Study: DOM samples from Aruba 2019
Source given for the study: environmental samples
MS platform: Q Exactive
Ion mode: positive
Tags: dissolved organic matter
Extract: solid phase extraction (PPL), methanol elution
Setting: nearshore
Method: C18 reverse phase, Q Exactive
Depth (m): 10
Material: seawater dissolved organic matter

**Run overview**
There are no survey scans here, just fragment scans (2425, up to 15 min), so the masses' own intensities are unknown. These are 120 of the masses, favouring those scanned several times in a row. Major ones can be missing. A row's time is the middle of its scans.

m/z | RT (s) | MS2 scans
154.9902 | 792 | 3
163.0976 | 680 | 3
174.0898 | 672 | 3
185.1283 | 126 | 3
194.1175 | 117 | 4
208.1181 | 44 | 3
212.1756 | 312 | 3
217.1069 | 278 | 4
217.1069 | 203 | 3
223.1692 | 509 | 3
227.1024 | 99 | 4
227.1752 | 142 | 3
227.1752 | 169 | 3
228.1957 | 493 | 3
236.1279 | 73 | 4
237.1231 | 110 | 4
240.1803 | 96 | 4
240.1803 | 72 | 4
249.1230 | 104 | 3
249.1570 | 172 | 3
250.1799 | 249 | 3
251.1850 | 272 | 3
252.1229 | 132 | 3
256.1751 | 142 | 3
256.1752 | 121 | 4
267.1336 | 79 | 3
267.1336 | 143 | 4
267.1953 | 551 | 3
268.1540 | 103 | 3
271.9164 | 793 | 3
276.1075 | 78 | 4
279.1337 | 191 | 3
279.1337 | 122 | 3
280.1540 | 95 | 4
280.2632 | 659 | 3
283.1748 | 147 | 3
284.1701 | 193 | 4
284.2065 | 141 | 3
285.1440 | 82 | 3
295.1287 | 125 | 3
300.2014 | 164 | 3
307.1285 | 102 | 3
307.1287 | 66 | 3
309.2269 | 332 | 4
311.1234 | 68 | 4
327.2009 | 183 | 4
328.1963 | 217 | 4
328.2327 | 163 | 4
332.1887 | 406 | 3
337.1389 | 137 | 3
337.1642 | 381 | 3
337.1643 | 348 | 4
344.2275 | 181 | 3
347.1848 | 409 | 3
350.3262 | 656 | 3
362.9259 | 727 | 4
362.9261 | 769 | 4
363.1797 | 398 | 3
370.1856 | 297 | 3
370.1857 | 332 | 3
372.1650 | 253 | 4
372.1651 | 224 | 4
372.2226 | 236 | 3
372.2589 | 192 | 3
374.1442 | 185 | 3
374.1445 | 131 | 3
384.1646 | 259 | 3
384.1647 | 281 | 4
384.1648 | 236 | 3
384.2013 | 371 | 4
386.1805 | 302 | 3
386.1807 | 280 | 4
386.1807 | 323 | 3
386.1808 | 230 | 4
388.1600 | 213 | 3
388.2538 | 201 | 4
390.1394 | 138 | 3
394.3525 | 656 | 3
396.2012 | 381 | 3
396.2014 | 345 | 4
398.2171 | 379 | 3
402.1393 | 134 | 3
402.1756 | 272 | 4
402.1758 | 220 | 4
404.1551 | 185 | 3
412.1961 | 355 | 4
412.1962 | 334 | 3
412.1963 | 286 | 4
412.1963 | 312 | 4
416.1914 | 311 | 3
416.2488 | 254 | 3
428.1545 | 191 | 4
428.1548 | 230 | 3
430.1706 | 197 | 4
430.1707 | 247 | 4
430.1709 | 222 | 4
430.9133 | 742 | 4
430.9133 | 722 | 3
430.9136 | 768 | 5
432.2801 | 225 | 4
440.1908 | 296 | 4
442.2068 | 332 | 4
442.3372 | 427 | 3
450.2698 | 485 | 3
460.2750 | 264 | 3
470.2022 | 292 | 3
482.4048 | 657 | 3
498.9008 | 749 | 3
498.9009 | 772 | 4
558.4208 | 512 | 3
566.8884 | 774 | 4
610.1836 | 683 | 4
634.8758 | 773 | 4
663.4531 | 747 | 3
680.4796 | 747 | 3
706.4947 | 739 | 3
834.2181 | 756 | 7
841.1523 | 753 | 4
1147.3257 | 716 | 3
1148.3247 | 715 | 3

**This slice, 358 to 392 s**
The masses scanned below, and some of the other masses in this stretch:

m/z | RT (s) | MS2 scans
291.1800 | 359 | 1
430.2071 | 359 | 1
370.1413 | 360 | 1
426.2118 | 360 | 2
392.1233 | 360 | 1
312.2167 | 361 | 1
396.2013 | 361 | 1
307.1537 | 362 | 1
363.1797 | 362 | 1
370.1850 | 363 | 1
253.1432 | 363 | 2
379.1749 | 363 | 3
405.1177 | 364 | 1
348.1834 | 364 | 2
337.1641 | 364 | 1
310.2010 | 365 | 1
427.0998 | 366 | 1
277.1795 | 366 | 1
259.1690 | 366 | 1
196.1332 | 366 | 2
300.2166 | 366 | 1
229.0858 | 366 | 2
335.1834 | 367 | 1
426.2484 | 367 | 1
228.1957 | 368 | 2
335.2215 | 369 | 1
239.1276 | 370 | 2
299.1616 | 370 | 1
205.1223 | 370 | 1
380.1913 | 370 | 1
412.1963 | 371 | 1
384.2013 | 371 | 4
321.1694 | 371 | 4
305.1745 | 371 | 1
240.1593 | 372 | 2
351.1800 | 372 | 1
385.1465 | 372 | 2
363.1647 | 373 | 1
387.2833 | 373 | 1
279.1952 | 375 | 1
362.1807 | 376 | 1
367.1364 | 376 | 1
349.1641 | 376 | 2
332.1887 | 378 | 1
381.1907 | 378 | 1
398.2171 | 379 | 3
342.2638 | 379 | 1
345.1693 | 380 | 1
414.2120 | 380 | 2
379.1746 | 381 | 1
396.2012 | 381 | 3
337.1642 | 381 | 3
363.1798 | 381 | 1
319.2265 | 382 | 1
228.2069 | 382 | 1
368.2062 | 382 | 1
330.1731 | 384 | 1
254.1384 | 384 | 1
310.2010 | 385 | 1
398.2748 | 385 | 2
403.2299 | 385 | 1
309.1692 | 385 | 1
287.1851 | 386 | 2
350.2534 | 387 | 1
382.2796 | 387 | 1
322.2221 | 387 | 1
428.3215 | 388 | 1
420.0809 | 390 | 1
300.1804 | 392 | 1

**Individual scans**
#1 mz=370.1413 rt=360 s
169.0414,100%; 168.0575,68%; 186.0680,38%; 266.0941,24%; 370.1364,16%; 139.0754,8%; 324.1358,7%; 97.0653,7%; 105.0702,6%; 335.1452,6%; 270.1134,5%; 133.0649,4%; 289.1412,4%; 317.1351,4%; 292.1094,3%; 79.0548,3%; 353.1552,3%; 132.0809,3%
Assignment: Composition C18H25ClNO5+; not identified further.
Assigned peaks: 97.0653 C6H9O+ | 105.0702 C8H9+ | 133.0649 C9H9O+ | 139.0754 C8H11O2+ | 168.0575 C9H11ClN+ | 169.0414 C9H10ClO+ | 186.0680 C9H13ClNO+ | 266.0941 C14H17ClNO2+ | 270.1134 C16H16NO3+ | 324.1358 C17H23ClNO3+

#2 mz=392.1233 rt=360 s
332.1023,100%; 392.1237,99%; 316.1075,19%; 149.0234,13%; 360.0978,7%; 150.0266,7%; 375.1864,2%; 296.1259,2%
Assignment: Composition C18H24ClNNaO5+; not identified further. This ion alone may not settle the call.
Assigned peaks: 149.0234 C8H5O3+ | 316.1075 C16H20ClNNaO2+ | 332.1023 C16H20ClNNaO3+ | 360.0978 C17H20ClNNaO4+ | 392.1237 C18H24ClNNaO5+ (precursor)

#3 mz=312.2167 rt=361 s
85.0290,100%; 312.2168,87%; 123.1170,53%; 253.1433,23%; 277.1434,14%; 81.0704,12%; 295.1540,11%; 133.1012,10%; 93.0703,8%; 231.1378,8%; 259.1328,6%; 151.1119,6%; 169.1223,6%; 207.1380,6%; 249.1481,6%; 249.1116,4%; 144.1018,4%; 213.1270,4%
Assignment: CAR 10:2, C17H29NO4, [M+H]+; acylcarnitine by its class-specific fragments.
Assigned peaks: 81.0704 C6H9+ | 85.0290 C4H5O2+ | 93.0703 C7H9+ | 123.1170 C9H15+ | 133.1012 C10H13+ | 151.1119 C10H15O+ | 169.1223 C10H17O2+ | 207.1380 C13H19O2+ | 231.1378 C15H19O2+ | 249.1481 C15H21O3+ | 253.1433 C14H21O4+ | 312.2168 C17H30NO4+ (precursor)

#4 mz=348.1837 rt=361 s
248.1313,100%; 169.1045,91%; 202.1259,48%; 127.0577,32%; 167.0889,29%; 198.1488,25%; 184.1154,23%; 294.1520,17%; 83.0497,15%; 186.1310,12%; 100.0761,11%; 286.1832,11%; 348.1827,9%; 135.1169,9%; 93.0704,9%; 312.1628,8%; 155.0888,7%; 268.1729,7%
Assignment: Ion C16H30NO5S+, likely [M+H]+ of C16H29NO5S; structure open. Likely class: Carboxylic acids and derivatives.
Assigned peaks: 83.0497 C5H7O+ | 93.0704 C7H9+ | 100.0761 C5H10NO+ | 127.0577 C7H11S+ | 135.1169 C10H15+ | 155.0888 C9H15S+ | 167.0889 C10H15S+ | 169.1045 C10H17S+ | 184.1154 C10H18NS+ | 186.1310 C10H20NS+ | 198.1488 C11H20NO2+ | 202.1259 C10H20NOS+ | 248.1313 C11H22NO3S+ | 268.1729 C15H26NOS+ | 286.1832 C15H28NO2S+ | 294.1520 C16H24NO2S+ | 312.1628 C16H26NO3S+ | 348.1827 C16H30NO5S+ (precursor)

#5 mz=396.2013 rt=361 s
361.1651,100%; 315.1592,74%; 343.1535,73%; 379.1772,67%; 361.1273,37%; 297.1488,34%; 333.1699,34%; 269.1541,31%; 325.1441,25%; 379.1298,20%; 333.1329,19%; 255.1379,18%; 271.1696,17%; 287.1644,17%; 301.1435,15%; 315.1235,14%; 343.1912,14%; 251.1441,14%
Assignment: Ion C20H30NO7+, likely [M+NH4]+ of C20H26O7; structure open.
Assigned peaks: 251.1441 C18H19O+ | 255.1379 C17H19O2+ | 269.1541 C18H21O2+ | 271.1696 C18H23O2+ | 287.1644 C18H23O3+ | 297.1488 C19H21O3+ | 301.1435 C18H21O4+ | 315.1235 C18H19O5+ | 315.1592 C19H23O4+ | 325.1441 C20H21O4+ | 333.1329 C18H21O6+ | 333.1699 C19H25O5+ | 343.1535 C20H23O5+ | 361.1651 C20H25O6+

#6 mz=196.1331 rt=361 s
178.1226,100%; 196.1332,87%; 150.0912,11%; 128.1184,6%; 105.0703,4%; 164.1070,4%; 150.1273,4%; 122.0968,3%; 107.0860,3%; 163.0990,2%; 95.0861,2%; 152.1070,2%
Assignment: Composition C11H18NO2+; not identified further.
Assigned peaks: 105.0703 C8H9+ | 150.0912 C9H12NO+ | 164.1070 C10H14NO+ | 178.1226 C11H16NO+ | 196.1332 C11H18NO2+ (precursor)

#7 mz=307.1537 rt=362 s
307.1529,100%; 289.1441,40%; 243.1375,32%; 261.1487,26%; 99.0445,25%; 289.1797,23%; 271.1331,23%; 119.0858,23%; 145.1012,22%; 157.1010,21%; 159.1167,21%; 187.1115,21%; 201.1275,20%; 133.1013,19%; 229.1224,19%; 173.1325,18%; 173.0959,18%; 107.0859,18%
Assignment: Composition C17H23O5+; not identified further.
Assigned peaks: 99.0445 C5H7O2+ | 107.0859 C8H11+ | 119.0858 C9H11+ | 133.1013 C10H13+ | 145.1012 C11H13+ | 157.1010 C12H13+ | 159.1167 C12H15+ | 173.0959 C12H13O+ | 173.1325 C13H17+ | 187.1115 C13H15O+ | 201.1275 C14H17O+ | 229.1224 C15H17O2+ | 243.1375 C16H19O2+ | 261.1487 C16H21O3+ | 271.1331 C17H19O3+ | 289.1441 C17H21O4+ | 307.1529 C17H23O5+ (precursor)

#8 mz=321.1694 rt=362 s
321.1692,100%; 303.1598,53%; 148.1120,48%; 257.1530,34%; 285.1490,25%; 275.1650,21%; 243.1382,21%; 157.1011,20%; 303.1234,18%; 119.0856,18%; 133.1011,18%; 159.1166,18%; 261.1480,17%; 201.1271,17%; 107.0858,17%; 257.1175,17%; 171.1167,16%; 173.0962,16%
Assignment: Ion C18H25O5+, likely [M+H]+ of C18H24O5; structure open.
Assigned peaks: 107.0858 C8H11+ | 119.0856 C9H11+ | 133.1011 C10H13+ | 157.1011 C12H13+ | 159.1166 C12H15+ | 171.1167 C13H15+ | 173.0962 C12H13O+ | 201.1271 C14H17O+ | 243.1382 C16H19O2+ | 257.1175 C16H17O3+ | 257.1530 C17H21O2+ | 261.1480 C16H21O3+ | 275.1650 C17H23O3+ | 285.1490 C18H21O3+ | 303.1598 C18H23O4+ | 321.1692 C18H25O5+ (precursor)

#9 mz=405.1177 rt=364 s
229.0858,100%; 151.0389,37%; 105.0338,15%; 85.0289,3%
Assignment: Ion C20H21O9+, likely [M+H]+ of C20H20O9; structure open.
Assigned peaks: 105.0338 C7H5O+ | 151.0389 C8H7O3+ | 229.0858 C14H13O3+
Candidates for C20H20O9 [M+H]+, with the chance of each: COc1ccc(C(=O)c2ccccc2)c(OC2OC(C(=O)O)C(O)C(O)C2O)c1 (in silico), p=20% | none of these, p=80%

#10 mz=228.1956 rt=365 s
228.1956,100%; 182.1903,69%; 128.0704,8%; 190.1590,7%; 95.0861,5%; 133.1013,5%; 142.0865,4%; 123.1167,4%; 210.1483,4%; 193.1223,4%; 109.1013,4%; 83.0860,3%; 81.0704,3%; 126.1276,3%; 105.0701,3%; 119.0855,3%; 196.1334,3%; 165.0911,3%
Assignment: Ion C13H26NO2+, likely [M+H]+ of C13H25NO2; structure open.
Assigned peaks: 81.0704 C6H9+ | 83.0860 C6H11+ | 95.0861 C7H11+ | 105.0701 C8H9+ | 109.1013 C8H13+ | 119.0855 C9H11+ | 123.1167 C9H15+ | 126.1276 C8H16N+ | 128.0704 C6H10NO2+ | 133.1013 C10H13+ | 142.0865 C7H12NO2+ | 182.1903 C12H24N+ | 228.1956 C13H26NO2+ (precursor)

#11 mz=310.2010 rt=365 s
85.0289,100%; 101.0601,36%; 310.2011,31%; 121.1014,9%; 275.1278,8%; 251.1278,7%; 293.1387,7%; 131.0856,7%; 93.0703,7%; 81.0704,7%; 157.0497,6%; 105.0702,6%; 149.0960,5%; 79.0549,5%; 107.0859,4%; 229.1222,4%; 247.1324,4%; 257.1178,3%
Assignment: Lipid: CAR 10:3 (C17H27NO4, [M+H]+).
Assigned peaks: 79.0549 C6H7+ | 81.0704 C6H9+ | 85.0289 C4H5O2+ | 93.0703 C7H9+ | 101.0601 C5H9O2+ | 105.0702 C8H9+ | 107.0859 C8H11+ | 121.1014 C9H13+ | 131.0856 C10H11+ | 149.0960 C10H13O+ | 157.0497 C7H9O4+ | 251.1278 C14H19O4+ | 310.2011 C17H28NO4+ (precursor)

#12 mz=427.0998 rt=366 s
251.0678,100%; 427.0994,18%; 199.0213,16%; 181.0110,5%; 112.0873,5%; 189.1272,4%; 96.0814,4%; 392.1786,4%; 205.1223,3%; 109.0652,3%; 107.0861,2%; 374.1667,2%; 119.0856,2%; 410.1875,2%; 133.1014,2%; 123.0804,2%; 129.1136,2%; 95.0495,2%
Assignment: Comes out with scan 9, and together they fit one molecule, C20H20O9, as [M+H]+ there and [M+Na]+ here. So this ion is probably C20H20NaO9+.
Assigned peaks: 181.0110 C6H6NaO5+ | 189.1272 C13H17O+ | 199.0213 C6H8NaO6+ | 251.0678 C14H12NaO3+ | 427.0994 C20H20NaO9+ (precursor)
Candidates for C20H20O9 [M+Na]+, with the chance of each: Resveratrol-3-O-glucuronide, O=C(O)C1OC(Oc2cc(O)cc(C=Cc3ccc(O)cc3)c2)C(O)C(O)C1O, p=52% | Resveratrol 4'-O-glucuronide, O=C(O)C1OC(Oc2ccc(C=Cc3cc(O)cc(O)c3)cc2)C(O)C(O)C1O, p=17% | none of these, p=31%

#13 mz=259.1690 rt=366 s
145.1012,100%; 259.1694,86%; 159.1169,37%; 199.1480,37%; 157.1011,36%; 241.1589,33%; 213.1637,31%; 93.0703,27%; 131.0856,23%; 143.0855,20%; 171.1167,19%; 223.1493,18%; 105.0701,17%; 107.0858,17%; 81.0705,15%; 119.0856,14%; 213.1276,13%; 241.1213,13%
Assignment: Composition C17H23O2+; not identified further.
Assigned peaks: 81.0705 C6H9+ | 93.0703 C7H9+ | 105.0701 C8H9+ | 107.0858 C8H11+ | 119.0856 C9H11+ | 131.0856 C10H11+ | 143.0855 C11H11+ | 145.1012 C11H13+ | 157.1011 C12H13+ | 159.1169 C12H15+ | 171.1167 C13H15+ | 199.1480 C15H19+ | 213.1276 C15H17O+ | 213.1637 C16H21+ | 223.1493 C17H19+ | 241.1589 C17H21O+ | 259.1694 C17H23O2+ (precursor)

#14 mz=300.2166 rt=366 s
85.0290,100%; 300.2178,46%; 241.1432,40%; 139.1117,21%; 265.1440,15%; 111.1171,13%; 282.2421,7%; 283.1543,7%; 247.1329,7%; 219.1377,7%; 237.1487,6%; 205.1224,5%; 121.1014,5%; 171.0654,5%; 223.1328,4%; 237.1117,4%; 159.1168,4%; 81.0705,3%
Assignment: [M+H]+ of CAR 9:1, C16H29NO4 (rule-based lipid annotation).
Assigned peaks: 85.0290 C4H5O2+ | 111.1171 C8H15+ | 121.1014 C9H13+ | 139.1117 C9H15O+ | 171.0654 C8H11O4+ | 205.1224 C13H17O2+ | 219.1377 C14H19O2+ | 237.1487 C14H21O3+ | 241.1432 C13H21O4+ | 300.2178 C16H30NO4+ (precursor)

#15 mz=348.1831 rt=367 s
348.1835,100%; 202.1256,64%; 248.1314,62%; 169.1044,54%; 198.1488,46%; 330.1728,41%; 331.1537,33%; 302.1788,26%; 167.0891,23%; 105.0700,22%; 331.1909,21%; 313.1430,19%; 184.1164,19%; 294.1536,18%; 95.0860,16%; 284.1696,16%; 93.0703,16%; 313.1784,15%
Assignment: Ion C16H30NO5S+, likely [M+H]+ of C16H29NO5S; structure open. Likely class: Carboxylic acids and derivatives.
Assigned peaks: 93.0703 C7H9+ | 95.0860 C7H11+ | 105.0700 C8H9+ | 167.0891 C10H15S+ | 169.1044 C10H17S+ | 184.1164 C10H18NS+ | 198.1488 C11H20NO2+ | 202.1256 C10H20NOS+ | 248.1314 C11H22NO3S+ | 302.1788 C15H28NO3S+ | 330.1728 C16H28NO4S+ | 348.1835 C16H30NO5S+ (precursor)

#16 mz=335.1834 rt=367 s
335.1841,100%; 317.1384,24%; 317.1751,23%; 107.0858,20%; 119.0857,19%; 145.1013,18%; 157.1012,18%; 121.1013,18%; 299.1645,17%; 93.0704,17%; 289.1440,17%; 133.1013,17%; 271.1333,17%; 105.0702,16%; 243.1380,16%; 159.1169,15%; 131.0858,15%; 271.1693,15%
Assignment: Composition C19H27O5+; not identified further.
Assigned peaks: 93.0704 C7H9+ | 105.0702 C8H9+ | 107.0858 C8H11+ | 119.0857 C9H11+ | 121.1013 C9H13+ | 131.0858 C10H11+ | 133.1013 C10H13+ | 145.1013 C11H13+ | 157.1012 C12H13+ | 159.1169 C12H15+ | 243.1380 C16H19O2+ | 271.1333 C17H19O3+ | 271.1693 C18H23O2+ | 289.1440 C17H21O4+ | 299.1645 C19H23O3+ | 317.1751 C19H25O4+ | 335.1841 C19H27O5+ (precursor)

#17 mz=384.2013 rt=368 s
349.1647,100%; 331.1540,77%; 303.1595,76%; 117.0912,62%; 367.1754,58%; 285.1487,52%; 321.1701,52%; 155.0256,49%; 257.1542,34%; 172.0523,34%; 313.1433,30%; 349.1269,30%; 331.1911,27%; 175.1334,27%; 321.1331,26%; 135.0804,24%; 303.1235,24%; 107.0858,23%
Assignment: Ion C19H30NO7+, likely [M+NH4]+ of C19H26O7; structure open.
Assigned peaks: 107.0858 C8H11+ | 117.0912 C6H13O2+ | 135.0804 C9H11O+ | 172.0523 C11H8O2+• | 175.1334 C9H19O3+ | 257.1542 C17H21O2+ | 285.1487 C18H21O3+ | 303.1235 C17H19O5+ | 303.1595 C18H23O4+ | 313.1433 C19H21O4+ | 321.1331 C17H21O6+ | 321.1701 C18H25O5+ | 331.1540 C19H23O5+ | 349.1647 C19H25O6+ | 367.1754 C19H27O7+

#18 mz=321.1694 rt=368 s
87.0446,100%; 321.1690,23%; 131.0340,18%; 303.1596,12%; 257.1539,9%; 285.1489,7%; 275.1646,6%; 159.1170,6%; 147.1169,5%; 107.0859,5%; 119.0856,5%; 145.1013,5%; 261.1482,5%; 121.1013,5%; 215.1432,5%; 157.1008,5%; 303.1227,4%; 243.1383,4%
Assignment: Composition C18H25O5+; not identified further.
Assigned peaks: 87.0446 C4H7O2+ | 107.0859 C8H11+ | 119.0856 C9H11+ | 121.1013 C9H13+ | 131.0340 C5H7O4+ | 145.1013 C11H13+ | 147.1169 C11H15+ | 157.1008 C12H13+ | 159.1170 C12H15+ | 215.1432 C15H19O+ | 243.1383 C16H19O2+ | 257.1539 C17H21O2+ | 261.1482 C16H21O3+ | 275.1646 C17H23O3+ | 285.1489 C18H21O3+ | 303.1596 C18H23O4+ | 321.1690 C18H25O5+ (precursor)

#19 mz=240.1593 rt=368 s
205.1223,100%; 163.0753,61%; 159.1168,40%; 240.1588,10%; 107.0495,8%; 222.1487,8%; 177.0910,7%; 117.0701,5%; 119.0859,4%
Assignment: Composition C13H22NO3+; not identified further. Likely class: Phenylpropanoic acids.
Assigned peaks: 107.0495 C7H7O+ | 117.0701 C9H9+ | 159.1168 C12H15+ | 163.0753 C10H11O2+ | 177.0910 C11H13O2+ | 205.1223 C13H17O2+ | 222.1487 C13H20NO2+ | 240.1588 C13H22NO3+ (precursor)

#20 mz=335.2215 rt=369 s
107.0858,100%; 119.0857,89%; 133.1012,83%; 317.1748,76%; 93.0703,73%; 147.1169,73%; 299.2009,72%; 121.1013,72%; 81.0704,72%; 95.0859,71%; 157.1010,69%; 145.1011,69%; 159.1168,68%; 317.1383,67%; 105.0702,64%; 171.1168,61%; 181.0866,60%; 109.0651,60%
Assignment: Composition C20H31O4+; not identified further.
Assigned peaks: 81.0704 C6H9+ | 93.0703 C7H9+ | 95.0859 C7H11+ | 105.0702 C8H9+ | 107.0858 C8H11+ | 109.0651 C7H9O+ | 119.0857 C9H11+ | 121.1013 C9H13+ | 133.1012 C10H13+ | 145.1011 C11H13+ | 147.1169 C11H15+ | 157.1010 C12H13+ | 159.1168 C12H15+ | 171.1168 C13H15+ | 181.0866 C10H13O3+ | 299.2009 C20H27O2+

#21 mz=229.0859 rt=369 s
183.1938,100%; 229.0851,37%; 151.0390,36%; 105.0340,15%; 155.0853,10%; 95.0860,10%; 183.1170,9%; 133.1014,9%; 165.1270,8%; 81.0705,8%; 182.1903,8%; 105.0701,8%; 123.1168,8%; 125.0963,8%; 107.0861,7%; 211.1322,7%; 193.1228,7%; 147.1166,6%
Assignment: Tentative composition C14H13O3+.

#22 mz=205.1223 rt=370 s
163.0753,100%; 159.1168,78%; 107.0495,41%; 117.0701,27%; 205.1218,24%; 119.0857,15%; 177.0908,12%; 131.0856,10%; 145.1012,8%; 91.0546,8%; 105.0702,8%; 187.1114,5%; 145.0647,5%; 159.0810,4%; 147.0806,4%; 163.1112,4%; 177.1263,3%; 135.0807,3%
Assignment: Composition C13H17O2+; not identified further. Likely class: Phenylpropanoic acids.
Assigned peaks: 91.0546 C7H7+ | 105.0702 C8H9+ | 107.0495 C7H7O+ | 117.0701 C9H9+ | 119.0857 C9H11+ | 131.0856 C10H11+ | 145.0647 C10H9O+ | 145.1012 C11H13+ | 147.0806 C10H11O+ | 159.0810 C11H11O+ | 159.1168 C12H15+ | 163.0753 C10H11O2+ | 177.0908 C11H13O2+ | 187.1114 C13H15O+ | 205.1218 C13H17O2+ (precursor)

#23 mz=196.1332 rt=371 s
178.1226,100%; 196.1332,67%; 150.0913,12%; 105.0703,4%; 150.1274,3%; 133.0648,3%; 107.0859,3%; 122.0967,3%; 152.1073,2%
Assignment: Composition C11H18NO2+; not identified further.
Assigned peaks: 150.0913 C9H12NO+ | 178.1226 C11H16NO+ | 196.1332 C11H18NO2+ (precursor)

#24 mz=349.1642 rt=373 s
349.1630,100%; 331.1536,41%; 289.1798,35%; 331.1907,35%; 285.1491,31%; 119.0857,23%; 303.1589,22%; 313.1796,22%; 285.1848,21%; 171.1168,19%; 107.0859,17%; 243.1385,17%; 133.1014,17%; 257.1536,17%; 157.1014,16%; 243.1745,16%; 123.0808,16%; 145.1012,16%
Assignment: Ion C19H25O6+, likely [M+H]+ of C19H24O6; structure open.
Assigned peaks: 107.0859 C8H11+ | 119.0857 C9H11+ | 123.0808 C8H11O+ | 133.1014 C10H13+ | 145.1012 C11H13+ | 157.1014 C12H13+ | 171.1168 C13H15+ | 243.1385 C16H19O2+ | 243.1745 C17H23O+ | 257.1536 C17H21O2+ | 285.1491 C18H21O3+ | 303.1589 C18H23O4+ | 331.1536 C19H23O5+ | 349.1630 C19H25O6+ (precursor)

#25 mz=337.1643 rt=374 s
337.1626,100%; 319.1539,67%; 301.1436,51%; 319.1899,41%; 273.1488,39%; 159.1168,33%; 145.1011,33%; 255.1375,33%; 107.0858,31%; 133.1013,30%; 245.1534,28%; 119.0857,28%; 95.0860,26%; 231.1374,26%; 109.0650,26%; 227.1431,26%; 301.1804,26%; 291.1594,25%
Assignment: Mass differences fit H2O to 319.1539, 2 H2O to 301.1436, CH2O2 to 291.1594, CH2O2 + H2O to 273.1488. Small ions: 159.1168 C12H15+, 145.1011 C11H13+, 133.1013 C10H13+, 119.0857 C9H11+, 109.0650 C7H9O+, 107.0858 C8H11+, 95.0860 C7H11+. Formula: undetermined. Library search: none.

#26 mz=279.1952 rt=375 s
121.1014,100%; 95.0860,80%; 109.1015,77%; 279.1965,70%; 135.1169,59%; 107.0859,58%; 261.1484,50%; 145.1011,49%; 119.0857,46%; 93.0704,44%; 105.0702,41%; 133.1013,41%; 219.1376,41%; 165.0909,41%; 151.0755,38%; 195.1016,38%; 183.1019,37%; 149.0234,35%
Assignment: Composition C17H27O3+; not identified further.
Assigned peaks: 93.0704 C7H9+ | 95.0860 C7H11+ | 105.0702 C8H9+ | 107.0859 C8H11+ | 109.1015 C8H13+ | 119.0857 C9H11+ | 121.1014 C9H13+ | 133.1013 C10H13+ | 135.1169 C10H15+ | 145.1011 C11H13+ | 151.0755 C9H11O2+ | 165.0909 C10H13O2+ | 183.1019 C10H15O3+ | 195.1016 C11H15O3+ | 219.1376 C14H19O2+ | 279.1965 C17H27O3+ (precursor)

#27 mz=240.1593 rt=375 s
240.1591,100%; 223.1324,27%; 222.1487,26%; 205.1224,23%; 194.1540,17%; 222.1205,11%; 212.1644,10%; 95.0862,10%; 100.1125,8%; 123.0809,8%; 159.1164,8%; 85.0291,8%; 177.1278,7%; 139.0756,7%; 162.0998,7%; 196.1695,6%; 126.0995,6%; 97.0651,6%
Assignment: Composition C13H22NO3+; not identified further.
Assigned peaks: 85.0291 C4H5O2+ | 95.0862 C7H11+ | 97.0651 C6H9O+ | 100.1125 C6H14N+ | 123.0809 C8H11O+ | 139.0756 C8H11O2+ | 159.1164 C12H15+ | 177.1278 C12H17O+ | 194.1540 C12H20NO+ | 196.1695 C12H22NO+ | 205.1224 C13H17O2+ | 212.1644 C12H22NO2+ | 222.1487 C13H20NO2+ | 223.1324 C13H19O3+ | 240.1591 C13H22NO3+ (precursor)

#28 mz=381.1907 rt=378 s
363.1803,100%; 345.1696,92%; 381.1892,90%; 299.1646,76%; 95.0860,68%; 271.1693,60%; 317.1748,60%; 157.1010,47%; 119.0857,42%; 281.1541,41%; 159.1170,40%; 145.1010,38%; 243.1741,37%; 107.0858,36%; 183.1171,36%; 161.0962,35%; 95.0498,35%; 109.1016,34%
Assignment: Composition C20H29O7+; not identified further.
Assigned peaks: 95.0498 C6H7O+ | 95.0860 C7H11+ | 107.0858 C8H11+ | 109.1016 C8H13+ | 119.0857 C9H11+ | 145.1010 C11H13+ | 157.1010 C12H13+ | 159.1170 C12H15+ | 161.0962 C11H13O+ | 183.1171 C14H15+ | 243.1741 C17H23O+ | 271.1693 C18H23O2+ | 281.1541 C19H21O2+ | 299.1646 C19H23O3+ | 317.1748 C19H25O4+ | 345.1696 C20H25O5+ | 363.1803 C20H27O6+ | 381.1892 C20H29O7+ (precursor)

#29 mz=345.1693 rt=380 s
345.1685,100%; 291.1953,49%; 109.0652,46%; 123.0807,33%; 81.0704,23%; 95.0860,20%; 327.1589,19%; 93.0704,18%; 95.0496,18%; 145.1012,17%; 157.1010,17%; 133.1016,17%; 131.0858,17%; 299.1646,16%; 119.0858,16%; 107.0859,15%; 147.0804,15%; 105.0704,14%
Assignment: Composition C20H25O5+; not identified further.
Assigned peaks: 81.0704 C6H9+ | 93.0704 C7H9+ | 95.0496 C6H7O+ | 95.0860 C7H11+ | 105.0704 C8H9+ | 107.0859 C8H11+ | 109.0652 C7H9O+ | 119.0858 C9H11+ | 123.0807 C8H11O+ | 131.0858 C10H11+ | 133.1016 C10H13+ | 145.1012 C11H13+ | 147.0804 C10H11O+ | 157.1010 C12H13+ | 299.1646 C19H23O3+ | 327.1589 C20H23O4+ | 345.1685 C20H25O5+ (precursor)

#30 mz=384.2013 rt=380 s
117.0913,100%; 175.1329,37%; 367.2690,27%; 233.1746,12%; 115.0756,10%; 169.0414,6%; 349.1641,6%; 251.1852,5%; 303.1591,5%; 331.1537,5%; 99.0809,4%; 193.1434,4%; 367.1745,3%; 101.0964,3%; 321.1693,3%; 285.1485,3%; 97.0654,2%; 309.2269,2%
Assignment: Ion C19H30NO7+, likely [M+NH4]+ of C19H26O7; structure open.
Assigned peaks: 99.0809 C6H11O+ | 115.0756 C6H11O2+ | 117.0913 C6H13O2+ | 175.1329 C9H19O3+ | 233.1746 C12H25O4+ | 303.1591 C18H23O4+ | 331.1537 C19H23O5+ | 349.1641 C19H25O6+

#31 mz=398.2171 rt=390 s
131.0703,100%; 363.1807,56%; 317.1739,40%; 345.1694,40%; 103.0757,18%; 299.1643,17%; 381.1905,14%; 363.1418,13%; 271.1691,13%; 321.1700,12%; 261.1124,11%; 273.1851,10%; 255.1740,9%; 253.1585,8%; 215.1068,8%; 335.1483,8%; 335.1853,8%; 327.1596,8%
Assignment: Ion C20H32NO7+, likely [M+NH4]+ of C20H28O7; structure open. This scan alone may not settle the call.
Assigned peaks: 103.0757 C5H11O2+ | 131.0703 C6H11O3+ | 215.1068 C14H15O2+ | 253.1585 C18H21O+ | 255.1740 C18H23O+ | 271.1691 C18H23O2+ | 273.1851 C18H25O2+ | 299.1643 C19H23O3+ | 321.1700 C18H25O5+ | 327.1596 C20H23O4+ | 335.1483 C18H23O6+ | 335.1853 C19H27O5+ | 345.1694 C20H25O5+ | 363.1807 C20H27O6+ | 381.1905 C20H29O7+

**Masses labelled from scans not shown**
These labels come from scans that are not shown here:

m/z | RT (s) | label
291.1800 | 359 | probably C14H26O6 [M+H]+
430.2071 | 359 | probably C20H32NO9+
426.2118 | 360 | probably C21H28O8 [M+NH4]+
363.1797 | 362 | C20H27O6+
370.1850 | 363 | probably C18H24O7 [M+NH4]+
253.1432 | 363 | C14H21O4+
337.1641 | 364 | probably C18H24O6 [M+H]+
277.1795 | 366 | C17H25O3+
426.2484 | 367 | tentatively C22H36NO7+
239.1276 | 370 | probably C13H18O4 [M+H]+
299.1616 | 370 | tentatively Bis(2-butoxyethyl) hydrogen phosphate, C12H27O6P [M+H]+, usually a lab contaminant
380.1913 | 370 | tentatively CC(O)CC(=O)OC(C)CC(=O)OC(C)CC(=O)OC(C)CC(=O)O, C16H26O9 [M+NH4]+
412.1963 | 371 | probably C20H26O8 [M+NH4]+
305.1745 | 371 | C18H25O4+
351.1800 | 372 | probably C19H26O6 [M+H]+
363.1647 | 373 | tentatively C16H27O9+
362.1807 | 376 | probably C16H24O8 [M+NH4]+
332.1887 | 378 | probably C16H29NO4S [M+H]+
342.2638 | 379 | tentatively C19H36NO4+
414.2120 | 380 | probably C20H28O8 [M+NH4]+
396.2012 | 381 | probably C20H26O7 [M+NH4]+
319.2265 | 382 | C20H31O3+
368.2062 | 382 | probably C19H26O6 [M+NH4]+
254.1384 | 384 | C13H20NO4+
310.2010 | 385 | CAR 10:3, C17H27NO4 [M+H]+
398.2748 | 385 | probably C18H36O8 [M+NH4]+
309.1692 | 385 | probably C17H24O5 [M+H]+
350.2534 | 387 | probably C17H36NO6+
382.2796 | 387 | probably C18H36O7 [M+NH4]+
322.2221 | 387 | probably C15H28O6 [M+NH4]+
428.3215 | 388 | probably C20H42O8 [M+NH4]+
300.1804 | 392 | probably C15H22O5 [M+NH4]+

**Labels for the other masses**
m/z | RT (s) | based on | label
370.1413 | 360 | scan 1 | C18H25ClNO5+
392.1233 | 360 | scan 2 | probably C18H24ClNNaO5+
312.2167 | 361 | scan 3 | CAR 10:2, C17H29NO4 [M+H]+
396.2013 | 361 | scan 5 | probably C20H26O7 [M+NH4]+
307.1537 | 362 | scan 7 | C17H23O5+
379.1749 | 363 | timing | probably [M+H]+ of the molecule that gives 396.2013 (C20H26O7)
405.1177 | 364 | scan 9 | probably C20H20O9 [M+H]+
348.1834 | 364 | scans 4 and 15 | probably C16H29NO5S [M+H]+
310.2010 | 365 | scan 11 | CAR 10:3, C17H27NO4 [M+H]+
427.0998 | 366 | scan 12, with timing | probably [M+Na]+ of the molecule that gives 405.1177 (C20H20O9)
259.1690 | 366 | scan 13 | C17H23O2+
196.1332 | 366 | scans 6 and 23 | C11H18NO2+
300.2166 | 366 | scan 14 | CAR 9:1, C16H29NO4 [M+H]+
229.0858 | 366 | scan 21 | tentatively C14H13O3+
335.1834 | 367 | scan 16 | C19H27O5+
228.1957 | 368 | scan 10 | probably C13H25NO2 [M+H]+
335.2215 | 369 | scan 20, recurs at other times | C20H31O4+ (perhaps background, or a peak's tail)
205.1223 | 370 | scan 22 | C13H17O2+
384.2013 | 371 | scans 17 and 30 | probably C19H26O7 [M+NH4]+
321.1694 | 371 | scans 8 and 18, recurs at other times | probably C18H24O5 [M+H]+ (perhaps background, or a peak's tail)
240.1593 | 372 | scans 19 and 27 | C13H22NO3+
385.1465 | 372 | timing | probably [M+Na]+ of the molecule that gives 380.1913 (C16H26O9)
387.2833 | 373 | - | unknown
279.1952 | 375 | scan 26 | C17H27O3+
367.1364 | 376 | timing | probably [M+Na]+ of the molecule that gives 362.1807 (C16H24O8)
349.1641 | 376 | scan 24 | probably C19H24O6 [M+H]+
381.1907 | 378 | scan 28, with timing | probably [M+H]+ of the molecule that gives 398.2171 (C20H28O7)
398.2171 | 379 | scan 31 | probably C20H28O7 [M+NH4]+
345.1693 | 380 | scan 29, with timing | probably [M+H-2H2O]+ of the molecule that gives 398.2171 (C20H28O7)
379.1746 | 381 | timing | probably [M+H-H2O]+ of the molecule that gives 414.2120 (C20H28O8)
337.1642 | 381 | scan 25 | unknown
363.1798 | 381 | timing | probably [M+H-H2O]+ of the molecule that gives 398.2171 (C20H28O7)
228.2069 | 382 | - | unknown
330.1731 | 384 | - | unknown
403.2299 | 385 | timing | probably [M+Na]+ of the molecule that gives 398.2748 (C18H36O8)
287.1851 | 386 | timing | probably [M+H-H2O]+ of the molecule that gives 322.2221 (C15H28O6)
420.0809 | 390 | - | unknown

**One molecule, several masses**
- At 361 s, 2 masses probably come from one molecule, C20H26O7: 396.2013 [M+NH4]+ and 379.1749 [M+H]+.
- At 364 s, 2 masses probably come from one molecule, C20H20O9: 405.1177 [M+H]+ and 427.0998 [M+Na]+.
- At 370 s, 2 masses probably come from one molecule, tentatively CC(O)CC(=O)OC(C)CC(=O)OC(C)CC(=O)OC(C)CC(=O)O (C16H26O9): 380.1913 [M+NH4]+ and 385.1465 [M+Na]+.
- At 376 s, 2 masses probably come from one molecule, C16H24O8: 362.1807 [M+NH4]+ and 367.1364 [M+Na]+.
- At 379 s, 4 masses probably come from one molecule, C20H28O7: 398.2171 [M+NH4]+, 381.1907 [M+H]+, 363.1798 [M+H-H2O]+ and 345.1693 [M+H-2H2O]+.
- At 380 s, 2 masses probably come from one molecule, C20H28O8: 414.2120 [M+NH4]+ and 379.1746 [M+H-H2O]+.
- At 385 s, 2 masses probably come from one molecule, C18H36O8: 398.2748 [M+NH4]+ and 403.2299 [M+Na]+.
- At 387 s, 2 masses probably come from one molecule, C15H28O6: 322.2221 [M+NH4]+ and 287.1851 [M+H-H2O]+.